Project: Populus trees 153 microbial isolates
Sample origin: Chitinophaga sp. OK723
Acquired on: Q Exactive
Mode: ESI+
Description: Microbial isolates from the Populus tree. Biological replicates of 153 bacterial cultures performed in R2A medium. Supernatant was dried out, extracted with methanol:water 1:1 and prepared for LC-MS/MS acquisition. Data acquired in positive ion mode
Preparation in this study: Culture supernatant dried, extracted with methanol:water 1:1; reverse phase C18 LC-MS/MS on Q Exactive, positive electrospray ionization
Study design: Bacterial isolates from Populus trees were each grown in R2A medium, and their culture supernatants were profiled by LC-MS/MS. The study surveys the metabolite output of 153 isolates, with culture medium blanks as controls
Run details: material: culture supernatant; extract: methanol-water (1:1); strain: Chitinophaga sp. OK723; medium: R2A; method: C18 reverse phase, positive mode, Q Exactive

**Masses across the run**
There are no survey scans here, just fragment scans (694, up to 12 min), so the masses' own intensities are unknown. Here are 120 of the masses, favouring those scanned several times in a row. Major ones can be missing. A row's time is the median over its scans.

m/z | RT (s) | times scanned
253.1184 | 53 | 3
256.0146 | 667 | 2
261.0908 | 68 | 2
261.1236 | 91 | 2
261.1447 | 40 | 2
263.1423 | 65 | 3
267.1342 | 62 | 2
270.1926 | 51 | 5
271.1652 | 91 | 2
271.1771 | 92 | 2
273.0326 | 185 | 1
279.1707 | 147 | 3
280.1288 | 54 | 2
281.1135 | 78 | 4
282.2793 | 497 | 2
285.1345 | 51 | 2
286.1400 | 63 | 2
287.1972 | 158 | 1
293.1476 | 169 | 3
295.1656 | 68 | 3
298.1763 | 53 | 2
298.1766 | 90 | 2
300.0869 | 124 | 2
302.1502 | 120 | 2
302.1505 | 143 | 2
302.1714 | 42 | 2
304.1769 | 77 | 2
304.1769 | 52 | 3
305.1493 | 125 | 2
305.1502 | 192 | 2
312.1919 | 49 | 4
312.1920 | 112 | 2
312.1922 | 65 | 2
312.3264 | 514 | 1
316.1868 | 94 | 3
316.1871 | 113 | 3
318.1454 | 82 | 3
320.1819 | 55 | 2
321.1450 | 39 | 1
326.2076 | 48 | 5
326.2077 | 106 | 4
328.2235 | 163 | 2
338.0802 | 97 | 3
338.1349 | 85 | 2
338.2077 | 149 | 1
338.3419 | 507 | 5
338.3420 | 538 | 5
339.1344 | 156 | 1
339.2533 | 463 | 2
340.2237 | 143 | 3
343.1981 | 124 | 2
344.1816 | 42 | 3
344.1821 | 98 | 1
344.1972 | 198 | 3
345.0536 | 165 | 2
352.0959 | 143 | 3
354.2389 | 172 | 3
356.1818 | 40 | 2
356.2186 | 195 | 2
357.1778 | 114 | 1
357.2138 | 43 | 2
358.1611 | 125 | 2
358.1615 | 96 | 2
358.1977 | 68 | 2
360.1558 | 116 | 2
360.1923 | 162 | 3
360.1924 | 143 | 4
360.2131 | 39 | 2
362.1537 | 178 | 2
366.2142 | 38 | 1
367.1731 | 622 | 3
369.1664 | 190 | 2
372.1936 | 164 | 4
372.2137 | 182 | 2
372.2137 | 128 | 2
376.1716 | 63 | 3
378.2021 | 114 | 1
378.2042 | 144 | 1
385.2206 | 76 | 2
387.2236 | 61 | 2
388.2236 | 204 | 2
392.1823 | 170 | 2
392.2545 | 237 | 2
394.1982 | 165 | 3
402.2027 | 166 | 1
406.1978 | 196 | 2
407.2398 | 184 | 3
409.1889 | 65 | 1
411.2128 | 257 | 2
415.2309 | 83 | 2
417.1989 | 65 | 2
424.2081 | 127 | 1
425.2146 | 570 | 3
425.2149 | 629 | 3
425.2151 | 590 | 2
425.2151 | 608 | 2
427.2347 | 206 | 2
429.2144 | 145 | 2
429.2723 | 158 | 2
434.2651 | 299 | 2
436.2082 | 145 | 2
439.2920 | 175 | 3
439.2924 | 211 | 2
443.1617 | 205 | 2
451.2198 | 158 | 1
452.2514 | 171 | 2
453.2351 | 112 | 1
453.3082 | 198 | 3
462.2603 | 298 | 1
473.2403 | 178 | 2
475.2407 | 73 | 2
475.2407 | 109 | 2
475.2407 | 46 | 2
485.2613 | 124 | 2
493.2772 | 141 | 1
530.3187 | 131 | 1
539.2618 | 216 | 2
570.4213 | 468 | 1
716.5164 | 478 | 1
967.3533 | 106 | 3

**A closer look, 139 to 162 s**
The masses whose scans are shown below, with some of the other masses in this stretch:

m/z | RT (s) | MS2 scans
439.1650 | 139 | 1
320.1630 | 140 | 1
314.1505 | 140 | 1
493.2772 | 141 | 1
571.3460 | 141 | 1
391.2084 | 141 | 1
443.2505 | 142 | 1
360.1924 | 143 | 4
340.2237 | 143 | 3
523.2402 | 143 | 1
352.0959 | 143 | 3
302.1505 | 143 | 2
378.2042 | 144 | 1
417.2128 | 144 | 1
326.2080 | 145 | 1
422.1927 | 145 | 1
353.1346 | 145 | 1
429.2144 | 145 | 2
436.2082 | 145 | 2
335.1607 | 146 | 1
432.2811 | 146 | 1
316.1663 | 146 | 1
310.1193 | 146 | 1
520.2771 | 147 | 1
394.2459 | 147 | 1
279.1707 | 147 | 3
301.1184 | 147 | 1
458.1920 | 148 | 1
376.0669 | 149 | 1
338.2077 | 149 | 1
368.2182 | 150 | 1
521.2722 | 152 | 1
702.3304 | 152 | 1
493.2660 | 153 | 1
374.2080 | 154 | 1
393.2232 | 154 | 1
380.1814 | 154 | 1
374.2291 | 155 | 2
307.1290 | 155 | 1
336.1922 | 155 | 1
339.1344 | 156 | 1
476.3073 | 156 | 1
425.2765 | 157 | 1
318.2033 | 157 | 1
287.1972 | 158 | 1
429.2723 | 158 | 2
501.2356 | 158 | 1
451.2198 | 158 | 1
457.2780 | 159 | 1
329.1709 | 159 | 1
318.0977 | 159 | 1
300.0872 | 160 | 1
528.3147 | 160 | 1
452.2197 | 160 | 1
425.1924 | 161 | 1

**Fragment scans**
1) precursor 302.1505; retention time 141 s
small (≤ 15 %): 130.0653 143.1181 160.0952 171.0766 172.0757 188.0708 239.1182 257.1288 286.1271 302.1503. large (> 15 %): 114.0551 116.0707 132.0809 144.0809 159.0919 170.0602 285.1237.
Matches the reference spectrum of trp-pro. Formula C16H19N3O3, ion [M+H]+, structure c12ccccc1[nH]cc2CC(N)C(=O)N1CCCC1C(=O)O.
Assigned peaks: 132.0809 = C9H10N+ (piece *Cc1c[nH]c2ccccc12); 144.0809 = C10H10N+; 159.0919 = C10H11N2+ tryptophan immonium; 170.0602 = C11H8NO+; 257.1288 = C15H17N2O2+; 285.1237 = C16H17N2O3+; 302.1503 = precursor

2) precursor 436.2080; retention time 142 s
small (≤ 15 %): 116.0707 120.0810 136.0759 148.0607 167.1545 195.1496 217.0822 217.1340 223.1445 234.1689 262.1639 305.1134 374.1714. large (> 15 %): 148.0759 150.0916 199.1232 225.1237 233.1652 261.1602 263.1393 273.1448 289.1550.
Ion C21H30N3O7+, likely [M+H]+ of C21H29N3O7; structure open. Confidence 0.95.
Assigned peaks: 116.0707 = C5H10NO2+; 120.0810 = C8H10N+; 136.0759 = C8H10NO+; 148.0607 = C5H10NO4+; 148.0759 = C9H10NO+; 150.0916 = C9H12NO+; 167.1545 = C10H19N2+; 195.1496 = C11H19N2O+; 199.1232 = C13H15N2+; 217.0822 = C8H13N2O5+; 217.1340 = C13H17N2O+; 223.1445 = C12H19N2O2+; 225.1237 = C11H17N2O3+; 233.1652 = C14H21N2O+; 261.1602 = C15H21N2O2+; 263.1393 = C14H19N2O3+; 273.1448 = C12H21N2O5+; 289.1550 = C16H21N2O3+; 305.1134 = C15H17N2O5+; 374.1714 = C19H24N3O5+

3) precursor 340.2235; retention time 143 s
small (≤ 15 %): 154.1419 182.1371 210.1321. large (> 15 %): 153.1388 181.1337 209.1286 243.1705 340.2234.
Ion C17H30N3O4+, likely [M+H]+ of C17H29N3O4; structure open. Confidence 0.98.
Assigned peaks: 153.1388 = C9H17N2+; 181.1337 = C10H17N2O+; 209.1286 = C11H17N2O2+; 243.1705 = C12H23N2O3+; 340.2234 = precursor

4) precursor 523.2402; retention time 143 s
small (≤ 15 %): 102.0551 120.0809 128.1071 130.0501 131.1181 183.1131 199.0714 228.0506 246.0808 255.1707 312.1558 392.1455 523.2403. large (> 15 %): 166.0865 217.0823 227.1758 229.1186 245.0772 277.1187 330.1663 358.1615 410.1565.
Ion C24H35N4O9+, likely [M+H]+ of C24H34N4O9; structure open. Confidence 0.95.
Assigned peaks: 102.0551 = C4H8NO2+; 120.0809 = C8H10N+; 128.1071 = C7H14NO+; 130.0501 = C5H8NO3+; 131.1181 = C6H15N2O+; 166.0865 = C9H12NO2+; 183.1131 = C9H15N2O2+; 199.0714 = C8H11N2O4+; 217.0823 = C8H13N2O5+; 227.1758 = C12H23N2O2+; 228.0506 = C9H10NO6+; 229.1186 = C10H17N2O4+; 245.0772 = C9H13N2O6+; 255.1707 = C13H23N2O3+; 277.1187 = C14H17N2O4+; 312.1558 = C14H22N3O5+; 330.1663 = C14H24N3O6+; 358.1615 = C15H24N3O7+; 392.1455 = C18H22N3O7+; 410.1565 = C18H24N3O8+; 523.2403 = precursor

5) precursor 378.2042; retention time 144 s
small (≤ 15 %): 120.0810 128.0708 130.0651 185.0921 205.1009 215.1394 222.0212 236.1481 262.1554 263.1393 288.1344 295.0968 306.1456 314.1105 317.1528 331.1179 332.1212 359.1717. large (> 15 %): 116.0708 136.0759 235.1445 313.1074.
[M+H]+ of C19H27N3O5; a weak lead is Tyr-Val-Pro, CC(C)C(NC(=O)C(N)Cc1ccc(O)cc1)C(=O)N1CCCC1C(=O)O or something close to it. Confidence 0.66. Likely class: Carboxylic acids and derivatives.
Assigned peaks: 116.0708 = C5H10NO2+; 120.0810 = C8H10N+; 128.0708 = C6H10NO2+; 136.0759 = C8H10NO+; 205.1009 = C16H13+; 215.1394 = C10H19N2O3+; 235.1445 = C13H19N2O2+; 262.1554 = C14H20N3O2+; 263.1393 = C14H19N2O3+; 288.1344 = C15H18N3O3+; 306.1456 = C15H20N3O4+

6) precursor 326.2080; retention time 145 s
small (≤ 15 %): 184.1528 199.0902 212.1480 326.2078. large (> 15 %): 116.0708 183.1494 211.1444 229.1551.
Ion C16H28N3O4+, likely [M+H]+ of C16H27N3O4; structure open. Confidence 0.98.
Ranked candidates for C16H27N3O4 [M+H]+: Pro-Ile-Pro, CCC(C)C(NC(=O)C1CCCN1)C(=O)N1CCCC1C(=O)O: 0.47; Pro-Leu-Pro, CC(C)CC(NC(=O)C1CCCN1)C(=O)N1CCCC1C(=O)O: 0.14; not listed: 0.39
Assigned peaks: 116.0708 = C5H10NO2+; 183.1494 = C10H19N2O+; 211.1444 = C11H19N2O2+; 229.1551 = C11H21N2O3+; 326.2078 = precursor

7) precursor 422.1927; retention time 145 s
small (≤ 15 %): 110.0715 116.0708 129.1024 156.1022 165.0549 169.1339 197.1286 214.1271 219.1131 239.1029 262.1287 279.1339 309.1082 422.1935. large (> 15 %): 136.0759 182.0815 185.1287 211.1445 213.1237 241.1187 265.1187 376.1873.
Ion C20H28N3O7+, likely [M+H]+ of C20H27N3O7; structure open. Confidence 0.99.
Assigned peaks: 110.0715 = C5H8N3+; 116.0708 = C5H10NO2+; 129.1024 = C6H13N2O+; 136.0759 = C8H10NO+; 156.1022 = C8H14NO2+; 165.0549 = C9H9O3+; 169.1339 = C9H17N2O+; 182.0815 = C9H12NO3+; 185.1287 = C9H17N2O2+; 197.1286 = C10H17N2O2+; 211.1445 = C11H19N2O2+; 213.1237 = C10H17N2O3+; 219.1131 = C12H15N2O2+; 239.1029 = C11H15N2O4+; 241.1187 = C11H17N2O4+; 262.1287 = C11H20NO6+; 265.1187 = C13H17N2O4+; 279.1339 = C14H19N2O4+; 309.1082 = C14H17N2O6+; 376.1873 = C19H26N3O5+; 422.1935 = precursor

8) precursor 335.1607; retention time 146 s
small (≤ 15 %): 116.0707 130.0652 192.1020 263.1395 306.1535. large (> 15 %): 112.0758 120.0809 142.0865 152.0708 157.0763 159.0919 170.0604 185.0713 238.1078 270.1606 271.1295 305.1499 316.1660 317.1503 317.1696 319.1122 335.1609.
Ion C17H23N2O5+, likely [M+H]+ of C17H22N2O5; structure open. Confidence 0.95. Likely class: Carboxylic acids and derivatives.
Assigned peaks: 112.0758 = C6H10NO+; 116.0707 = C5H10NO2+; 120.0809 = C8H10N+; 130.0652 = C9H8N+; 142.0865 = C7H12NO2+; 152.0708 = C8H10NO2+; 157.0763 = C10H9N2+; 159.0919 = C10H11N2+; 170.0604 = C11H8NO+; 185.0713 = C11H9N2O+; 192.1020 = C11H14NO2+; 238.1078 = C12H16NO4+; 263.1395 = C14H19N2O3+; 271.1295 = C12H19N2O5+; 305.1499 = C16H21N2O4+; 317.1503 = C17H21N2O4+; 335.1609 = precursor

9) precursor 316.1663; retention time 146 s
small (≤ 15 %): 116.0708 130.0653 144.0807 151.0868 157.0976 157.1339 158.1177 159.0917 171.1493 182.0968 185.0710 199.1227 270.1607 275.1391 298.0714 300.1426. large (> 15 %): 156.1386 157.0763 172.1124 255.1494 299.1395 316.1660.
Ion formula C17H22N3O3+; adduct and structure open. Confidence 0.99.
Assigned peaks: 116.0708 = C5H10NO2+; 130.0653 = C9H8N+; 144.0807 = C10H10N+; 151.0868 = C8H11N2O+; 156.1386 = C9H18NO+; 157.0763 = C10H9N2+; 157.0976 = C7H13N2O2+; 157.1339 = C8H17N2O+; 158.1177 = C8H16NO2+; 159.0917 = C10H11N2+; 172.1124 = C12H14N+; 182.0968 = C13H12N+; 185.0710 = C11H9N2O+; 199.1227 = C13H15N2+; 255.1494 = C16H19N2O+; 270.1607 = C16H20N3O+; 275.1391 = C15H19N2O3+; 299.1395 = C17H19N2O3+; 316.1660 = precursor

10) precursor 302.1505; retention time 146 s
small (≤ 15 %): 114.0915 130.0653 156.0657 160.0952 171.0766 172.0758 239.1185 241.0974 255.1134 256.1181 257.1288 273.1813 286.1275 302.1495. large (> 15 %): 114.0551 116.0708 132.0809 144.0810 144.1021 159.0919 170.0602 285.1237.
Level 3: C16H19N3O3 | [M+H]+ | trp-pro or isomer | NC(Cc1c[nH]c2ccccc12)C(=O)N1CCCC1C(=O)O.
Assigned peaks: 132.0809 = C9H10N+; 144.0810 = C10H10N+; 159.0919 = C10H11N2+; 170.0602 = C11H8NO+; 257.1288 = C15H17N2O2+; 285.1237 = C16H17N2O3+; 302.1495 = precursor

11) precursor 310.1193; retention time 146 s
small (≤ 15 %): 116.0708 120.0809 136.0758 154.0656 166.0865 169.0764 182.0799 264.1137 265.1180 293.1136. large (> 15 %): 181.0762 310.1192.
Tentative composition C17H16N3O3+. Confidence 0.77.
Assigned peaks: 116.0708 = C5H10NO2+; 120.0809 = C8H10N+; 136.0758 = C8H10NO+; 154.0656 = C11H8N+; 166.0865 = C9H12NO2+; 169.0764 = C11H9N2+; 181.0762 = C12H9N2+; 264.1137 = C16H14N3O+; 310.1192 = precursor

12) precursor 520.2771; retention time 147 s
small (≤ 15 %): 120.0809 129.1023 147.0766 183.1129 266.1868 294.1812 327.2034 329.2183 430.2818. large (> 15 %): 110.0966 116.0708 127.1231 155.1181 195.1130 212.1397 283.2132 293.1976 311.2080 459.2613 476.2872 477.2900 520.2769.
Losses from the precursor: CO2 to 476.2872. Small ions: 155.1181 C8H15N2O+, 147.0766 C5H11N2O3+, 129.1023 C6H13N2O+, 127.1231 C7H15N2+, 120.0809 C8H10N+, 116.0708 C5H10NO2+, 110.0966 C7H12N+. Ranked ion formulas (unconfirmed): C25H38N5O7+, score 0.19. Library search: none.

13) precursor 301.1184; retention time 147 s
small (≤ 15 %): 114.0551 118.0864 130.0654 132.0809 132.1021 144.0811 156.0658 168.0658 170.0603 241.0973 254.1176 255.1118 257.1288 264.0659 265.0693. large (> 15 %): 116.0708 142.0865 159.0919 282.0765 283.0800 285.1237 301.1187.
Tentative composition C16H17N2O4+.

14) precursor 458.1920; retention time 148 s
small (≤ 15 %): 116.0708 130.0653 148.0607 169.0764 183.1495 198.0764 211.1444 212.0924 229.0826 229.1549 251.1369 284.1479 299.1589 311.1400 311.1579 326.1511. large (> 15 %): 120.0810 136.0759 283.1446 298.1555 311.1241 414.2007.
Ion C23H28N3O7+, likely [M+H]+ of C23H27N3O7; structure open. Confidence 0.96.
Ranked candidates for C23H27N3O7 [M+H]+: Phe-Tyr-Glu, NC(Cc1ccccc1)C(=O)NC(Cc1ccc(O)cc1)C(=O)NC(CCC(=O)O)C(=O)O: 0.44; Tyr-Phe-Glu, NC(Cc1ccc(O)cc1)C(=O)NC(Cc1ccccc1)C(=O)NC(CCC(=O)O)C(=O)O: 0.05; not listed: 0.51
Assigned peaks: 116.0708 = C5H10NO2+; 120.0810 = C8H10N+; 130.0653 = C9H8N+; 136.0759 = C8H10NO+; 148.0607 = C5H10NO4+; 169.0764 = C11H9N2+; 183.1495 = C10H19N2O+; 198.0764 = C9H12NO4+; 211.1444 = C11H19N2O2+; 212.0924 = C10H14NO4+; 229.0826 = C9H13N2O5+; 229.1549 = C11H21N2O3+; 283.1446 = C17H19N2O2+; 298.1555 = C17H20N3O2+; 311.1241 = C14H19N2O6+; 311.1400 = C18H19N2O3+; 326.1511 = C18H20N3O3+

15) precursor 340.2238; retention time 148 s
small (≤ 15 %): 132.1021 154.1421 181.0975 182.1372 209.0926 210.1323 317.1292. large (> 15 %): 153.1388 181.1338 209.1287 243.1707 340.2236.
Ion C17H30N3O4+, likely [M+H]+ of C17H29N3O4; structure open. Confidence 0.98.
Assigned peaks: 153.1388 = C9H17N2+; 181.1338 = C10H17N2O+; 209.1287 = C11H17N2O2+; 243.1707 = C12H23N2O3+; 340.2236 = precursor

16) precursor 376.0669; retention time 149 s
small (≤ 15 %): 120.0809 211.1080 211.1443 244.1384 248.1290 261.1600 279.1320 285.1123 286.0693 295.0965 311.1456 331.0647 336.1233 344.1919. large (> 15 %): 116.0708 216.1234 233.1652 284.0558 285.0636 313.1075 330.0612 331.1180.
Losses from the precursor: CH2O2 to 330.0612. Small ions: 120.0809 C8H10N+, 116.0708 C5H10NO2+. No formula scored well. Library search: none.

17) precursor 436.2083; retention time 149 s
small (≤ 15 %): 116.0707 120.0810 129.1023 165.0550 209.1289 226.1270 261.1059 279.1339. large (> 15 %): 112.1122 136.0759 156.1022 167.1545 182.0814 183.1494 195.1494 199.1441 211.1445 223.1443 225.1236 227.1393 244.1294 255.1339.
Ion C21H30N3O7+, likely [M+H]+ of C21H29N3O7; structure open. Confidence 0.96.
Assigned peaks: 112.1122 = C7H14N+; 116.0707 = C5H10NO2+; 120.0810 = C8H10N+; 129.1023 = C6H13N2O+; 136.0759 = C8H10NO+; 156.1022 = C8H14NO2+; 165.0550 = C9H9O3+; 167.1545 = C10H19N2+; 182.0814 = C9H12NO3+; 183.1494 = C10H19N2O+; 195.1494 = C11H19N2O+; 199.1441 = C10H19N2O2+; 209.1289 = C11H17N2O2+; 211.1445 = C11H19N2O2+; 223.1443 = C12H19N2O2+; 225.1236 = C11H17N2O3+; 227.1393 = C11H19N2O3+; 244.1294 = C10H18N3O4+; 255.1339 = C12H19N2O4+; 279.1339 = C14H19N2O4+

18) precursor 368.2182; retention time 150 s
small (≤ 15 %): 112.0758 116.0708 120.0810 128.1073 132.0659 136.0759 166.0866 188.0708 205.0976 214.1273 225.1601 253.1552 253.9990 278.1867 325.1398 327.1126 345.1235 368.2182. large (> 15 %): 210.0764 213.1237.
Ion C18H30N3O5+, likely [M+H]+ of C18H29N3O5; structure open. Confidence 0.99.
Assigned peaks: 112.0758 = C6H10NO+; 116.0708 = C5H10NO2+; 136.0759 = C8H10NO+; 166.0866 = C9H12NO2+; 188.0708 = C11H10NO2+; 205.0976 = C11H13N2O2+; 210.0764 = C10H12NO4+; 213.1237 = C10H17N2O3+; 225.1601 = C12H21N2O2+; 253.1552 = C13H21N2O3+; 368.2182 = precursor

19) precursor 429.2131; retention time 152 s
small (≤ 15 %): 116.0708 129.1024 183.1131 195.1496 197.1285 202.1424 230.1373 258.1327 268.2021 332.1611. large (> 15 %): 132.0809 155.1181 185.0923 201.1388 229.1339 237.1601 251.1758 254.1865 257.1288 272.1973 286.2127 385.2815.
Ion C22H29N4O5+, likely [M+H]+ of C22H28N4O5; structure open. Confidence 0.89. Likely class: Carboxylic acids and derivatives.
Assigned peaks: 116.0708 = C5H10NO2+; 129.1024 = C6H13N2O+; 132.0809 = C9H10N+; 155.1181 = C8H15N2O+; 183.1131 = C9H15N2O2+; 185.0923 = C8H13N2O3+; 195.1496 = C11H19N2O+; 197.1285 = C10H17N2O2+; 201.1388 = C13H17N2+; 229.1339 = C14H17N2O+; 237.1601 = C13H21N2O2+; 251.1758 = C14H23N2O2+; 254.1865 = C13H24N3O2+; 257.1288 = C15H17N2O2+; 332.1611 = C17H22N3O4+

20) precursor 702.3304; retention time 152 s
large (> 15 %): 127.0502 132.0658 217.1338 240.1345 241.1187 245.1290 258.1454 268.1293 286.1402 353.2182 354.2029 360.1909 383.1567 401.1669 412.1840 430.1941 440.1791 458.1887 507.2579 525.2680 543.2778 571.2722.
Ion C29H48N7O13+, likely [M+H]+ of C29H47N7O13; structure open. Confidence 0.81.
Assigned peaks: 127.0502 = C5H7N2O2+; 132.0658 = C5H10NO3+; 217.1338 = C13H17N2O+; 240.1345 = C11H18N3O3+; 241.1187 = C11H17N2O4+; 245.1290 = C14H17N2O2+; 268.1293 = C12H18N3O4+; 286.1402 = C12H20N3O5+; 383.1567 = C16H23N4O7+; 412.1840 = C17H26N5O7+; 430.1941 = C17H28N5O8+; 440.1791 = C18H26N5O8+; 571.2722 = C24H39N6O10+

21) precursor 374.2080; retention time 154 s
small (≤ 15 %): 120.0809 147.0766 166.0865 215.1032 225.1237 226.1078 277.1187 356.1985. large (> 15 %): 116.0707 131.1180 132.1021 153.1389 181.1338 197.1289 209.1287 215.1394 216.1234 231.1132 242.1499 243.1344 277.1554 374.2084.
Tentative composition C20H28N3O4+. Another ion of the same compound would help confirm this. Confidence 0.74.
Assigned peaks: 116.0707 = C5H10NO2+; 120.0809 = C8H10N+; 131.1180 = C6H15N2O+; 132.1021 = C6H14NO2+; 147.0766 = C5H11N2O3+; 153.1389 = C9H17N2+; 166.0865 = C9H12NO2+; 181.1338 = C10H17N2O+; 197.1289 = C10H17N2O2+; 209.1287 = C11H17N2O2+; 215.1032 = C9H15N2O4+; 215.1394 = C10H19N2O3+; 216.1234 = C10H18NO4+; 225.1237 = C11H17N2O3+; 226.1078 = C11H16NO4+; 231.1132 = C13H15N2O2+; 242.1499 = C11H20N3O3+; 243.1344 = C11H19N2O4+; 277.1187 = C14H17N2O4+; 277.1554 = C15H21N2O3+; 356.1985 = C20H26N3O3+; 374.2084 = precursor

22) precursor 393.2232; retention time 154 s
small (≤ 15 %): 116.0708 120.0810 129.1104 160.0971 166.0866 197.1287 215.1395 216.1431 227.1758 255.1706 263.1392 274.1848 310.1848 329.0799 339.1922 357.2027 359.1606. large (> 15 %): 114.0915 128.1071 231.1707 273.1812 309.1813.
Tentative composition C17H33N2O8+. Confidence 0.55.
Assigned peaks: 114.0915 = C6H12NO+; 116.0708 = C5H10NO2+; 120.0810 = C8H10N+; 128.1071 = C7H14NO+; 160.0971 = C7H14NO3+; 215.1395 = C10H19N2O3+; 227.1758 = C12H23N2O2+; 231.1707 = C11H23N2O3+; 255.1706 = C13H23N2O3+; 263.1392 = C14H19N2O3+; 273.1812 = C13H25N2O4+; 309.1813 = C16H25N2O4+

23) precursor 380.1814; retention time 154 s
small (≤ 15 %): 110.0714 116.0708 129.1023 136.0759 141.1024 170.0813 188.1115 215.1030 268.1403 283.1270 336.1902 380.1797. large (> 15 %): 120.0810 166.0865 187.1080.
[M+H]+ of C18H25N3O6; a weak lead is Asp-Val-Phe, CC(C)C(NC(=O)C(N)CC(=O)O)C(=O)NC(Cc1ccccc1)C(=O)O or something close to it. Confidence 0.53.
Assigned peaks: 116.0708 = C5H10NO2+; 120.0810 = C8H10N+; 166.0865 = C9H12NO2+; 187.1080 = C8H15N2O3+; 215.1030 = C9H15N2O4+; 380.1797 = precursor

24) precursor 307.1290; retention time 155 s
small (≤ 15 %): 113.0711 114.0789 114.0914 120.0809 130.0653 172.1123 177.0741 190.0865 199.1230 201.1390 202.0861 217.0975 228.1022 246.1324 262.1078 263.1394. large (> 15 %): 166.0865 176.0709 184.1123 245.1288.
Ion C15H19N2O5+, likely [M+H]+ of C15H18N2O5; structure open. Confidence 0.75.
Ranked candidates for C15H18N2O5 [M+H]+: O=C(O)C(Cc1ccccc1)NC(=O)C1CCCN1C(=O)O: 0.27; Carbobenzoxyglycyl-proline, O=C(NCC(=O)N1CCCC1C(=O)O)OCc1ccccc1: 0.06; not listed: 0.67
Assigned peaks: 120.0809 = C8H10N+; 130.0653 = C9H8N+; 166.0865 = C9H12NO2+; 172.1123 = C12H14N+; 176.0709 = C10H10NO2+; 184.1123 = C13H14N+; 217.0975 = C12H13N2O2+; 228.1022 = C14H14NO2+; 245.1288 = C14H17N2O2+; 263.1394 = C14H19N2O3+

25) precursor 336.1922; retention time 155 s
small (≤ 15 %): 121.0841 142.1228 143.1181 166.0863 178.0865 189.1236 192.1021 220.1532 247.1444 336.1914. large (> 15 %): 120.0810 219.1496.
Ion formula C17H26N3O4+; adduct and structure open. Confidence 1.00.
Assigned peaks: 120.0810 = C8H10N+; 142.1228 = C8H16NO+; 143.1181 = C7H15N2O+; 178.0865 = C10H12NO2+; 189.1236 = C8H17N2O3+; 192.1021 = C11H14NO2+; 219.1496 = C13H19N2O+; 247.1444 = C14H19N2O2+; 336.1914 = precursor

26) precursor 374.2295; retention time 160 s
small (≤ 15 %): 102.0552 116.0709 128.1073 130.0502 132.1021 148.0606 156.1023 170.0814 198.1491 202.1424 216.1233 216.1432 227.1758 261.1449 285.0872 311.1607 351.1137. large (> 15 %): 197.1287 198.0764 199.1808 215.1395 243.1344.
Ion C17H32N3O6+, likely [M+H]+ of C17H31N3O6; structure open. Confidence 0.97.
Assigned peaks: 102.0552 = C4H8NO2+; 116.0709 = C5H10NO2+; 128.1073 = C7H14NO+; 130.0502 = C5H8NO3+; 132.1021 = C6H14NO2+; 148.0606 = C5H10NO4+; 156.1023 = C8H14NO2+; 170.0814 = C8H12NO3+; 197.1287 = C10H17N2O2+; 198.0764 = C9H12NO4+; 198.1491 = C11H20NO2+; 199.1808 = C11H23N2O+; 215.1395 = C10H19N2O3+; 216.1233 = C10H18NO4+; 227.1758 = C12H23N2O2+; 243.1344 = C11H19N2O4+; 261.1449 = C11H21N2O5+; 311.1607 = C15H23N2O5+

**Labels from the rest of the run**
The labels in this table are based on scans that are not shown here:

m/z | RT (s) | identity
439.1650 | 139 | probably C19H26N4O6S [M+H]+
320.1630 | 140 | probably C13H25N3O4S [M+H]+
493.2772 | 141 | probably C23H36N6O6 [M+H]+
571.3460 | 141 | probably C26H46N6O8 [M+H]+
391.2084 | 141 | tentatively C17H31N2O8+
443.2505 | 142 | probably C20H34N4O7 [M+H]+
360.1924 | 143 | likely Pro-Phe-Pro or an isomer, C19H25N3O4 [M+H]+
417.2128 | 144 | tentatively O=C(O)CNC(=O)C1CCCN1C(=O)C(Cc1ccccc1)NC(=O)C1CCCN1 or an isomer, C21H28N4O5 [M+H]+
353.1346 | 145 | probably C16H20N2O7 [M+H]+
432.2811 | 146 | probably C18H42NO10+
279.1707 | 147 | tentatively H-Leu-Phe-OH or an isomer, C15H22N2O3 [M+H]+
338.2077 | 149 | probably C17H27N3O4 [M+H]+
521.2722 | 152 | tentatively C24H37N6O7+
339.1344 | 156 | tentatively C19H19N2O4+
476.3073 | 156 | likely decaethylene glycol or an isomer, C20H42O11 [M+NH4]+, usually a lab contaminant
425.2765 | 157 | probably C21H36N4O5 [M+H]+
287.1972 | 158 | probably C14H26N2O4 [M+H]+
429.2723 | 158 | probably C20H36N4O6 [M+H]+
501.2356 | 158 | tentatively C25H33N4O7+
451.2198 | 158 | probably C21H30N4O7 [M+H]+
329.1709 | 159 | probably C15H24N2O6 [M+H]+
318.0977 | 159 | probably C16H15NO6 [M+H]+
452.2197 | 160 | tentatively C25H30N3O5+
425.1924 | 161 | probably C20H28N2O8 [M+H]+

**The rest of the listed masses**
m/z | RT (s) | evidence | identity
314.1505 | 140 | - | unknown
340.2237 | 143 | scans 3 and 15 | probably C17H29N3O4 [M+H]+
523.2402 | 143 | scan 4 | probably C24H34N4O9 [M+H]+
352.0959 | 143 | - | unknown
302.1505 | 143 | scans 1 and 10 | putatively trp-pro, C16H19N3O3 [M+H]+
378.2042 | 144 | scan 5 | tentatively Tyr-Val-Pro or an isomer, C19H27N3O5 [M+H]+
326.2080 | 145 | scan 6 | probably C16H27N3O4 [M+H]+
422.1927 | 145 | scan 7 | probably C20H27N3O7 [M+H]+
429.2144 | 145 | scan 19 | probably C22H28N4O5 [M+H]+
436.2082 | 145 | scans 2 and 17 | probably C21H29N3O7 [M+H]+
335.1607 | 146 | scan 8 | probably C17H22N2O5 [M+H]+
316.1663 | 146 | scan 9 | C17H22N3O3+
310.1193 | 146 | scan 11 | tentatively C17H16N3O3+
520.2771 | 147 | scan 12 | unknown
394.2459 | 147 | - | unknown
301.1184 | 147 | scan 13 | tentatively C16H17N2O4+
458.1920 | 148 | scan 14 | probably C23H27N3O7 [M+H]+
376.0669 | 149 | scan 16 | unknown
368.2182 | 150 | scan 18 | probably C18H29N3O5 [M+H]+
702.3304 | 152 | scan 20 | probably C29H47N7O13 [M+H]+
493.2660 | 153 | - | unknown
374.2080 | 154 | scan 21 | tentatively C20H28N3O4+
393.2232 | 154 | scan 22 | tentatively C17H33N2O8+
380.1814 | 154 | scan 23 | tentatively Asp-Val-Phe or an isomer, C18H25N3O6 [M+H]+
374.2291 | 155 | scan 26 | probably C17H31N3O6 [M+H]+
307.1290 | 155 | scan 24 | probably C15H18N2O5 [M+H]+
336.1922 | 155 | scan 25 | C17H26N3O4+
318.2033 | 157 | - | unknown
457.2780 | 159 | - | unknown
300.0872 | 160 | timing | probably [M+H-H2O]+ of the molecule that gives 318.0977 (C16H15NO6)
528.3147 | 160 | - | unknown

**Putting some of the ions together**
- At 159 s, 2 masses probably come from one molecule, C16H15NO6: 318.0977 [M+H]+ and 300.0872 [M+H-H2O]+.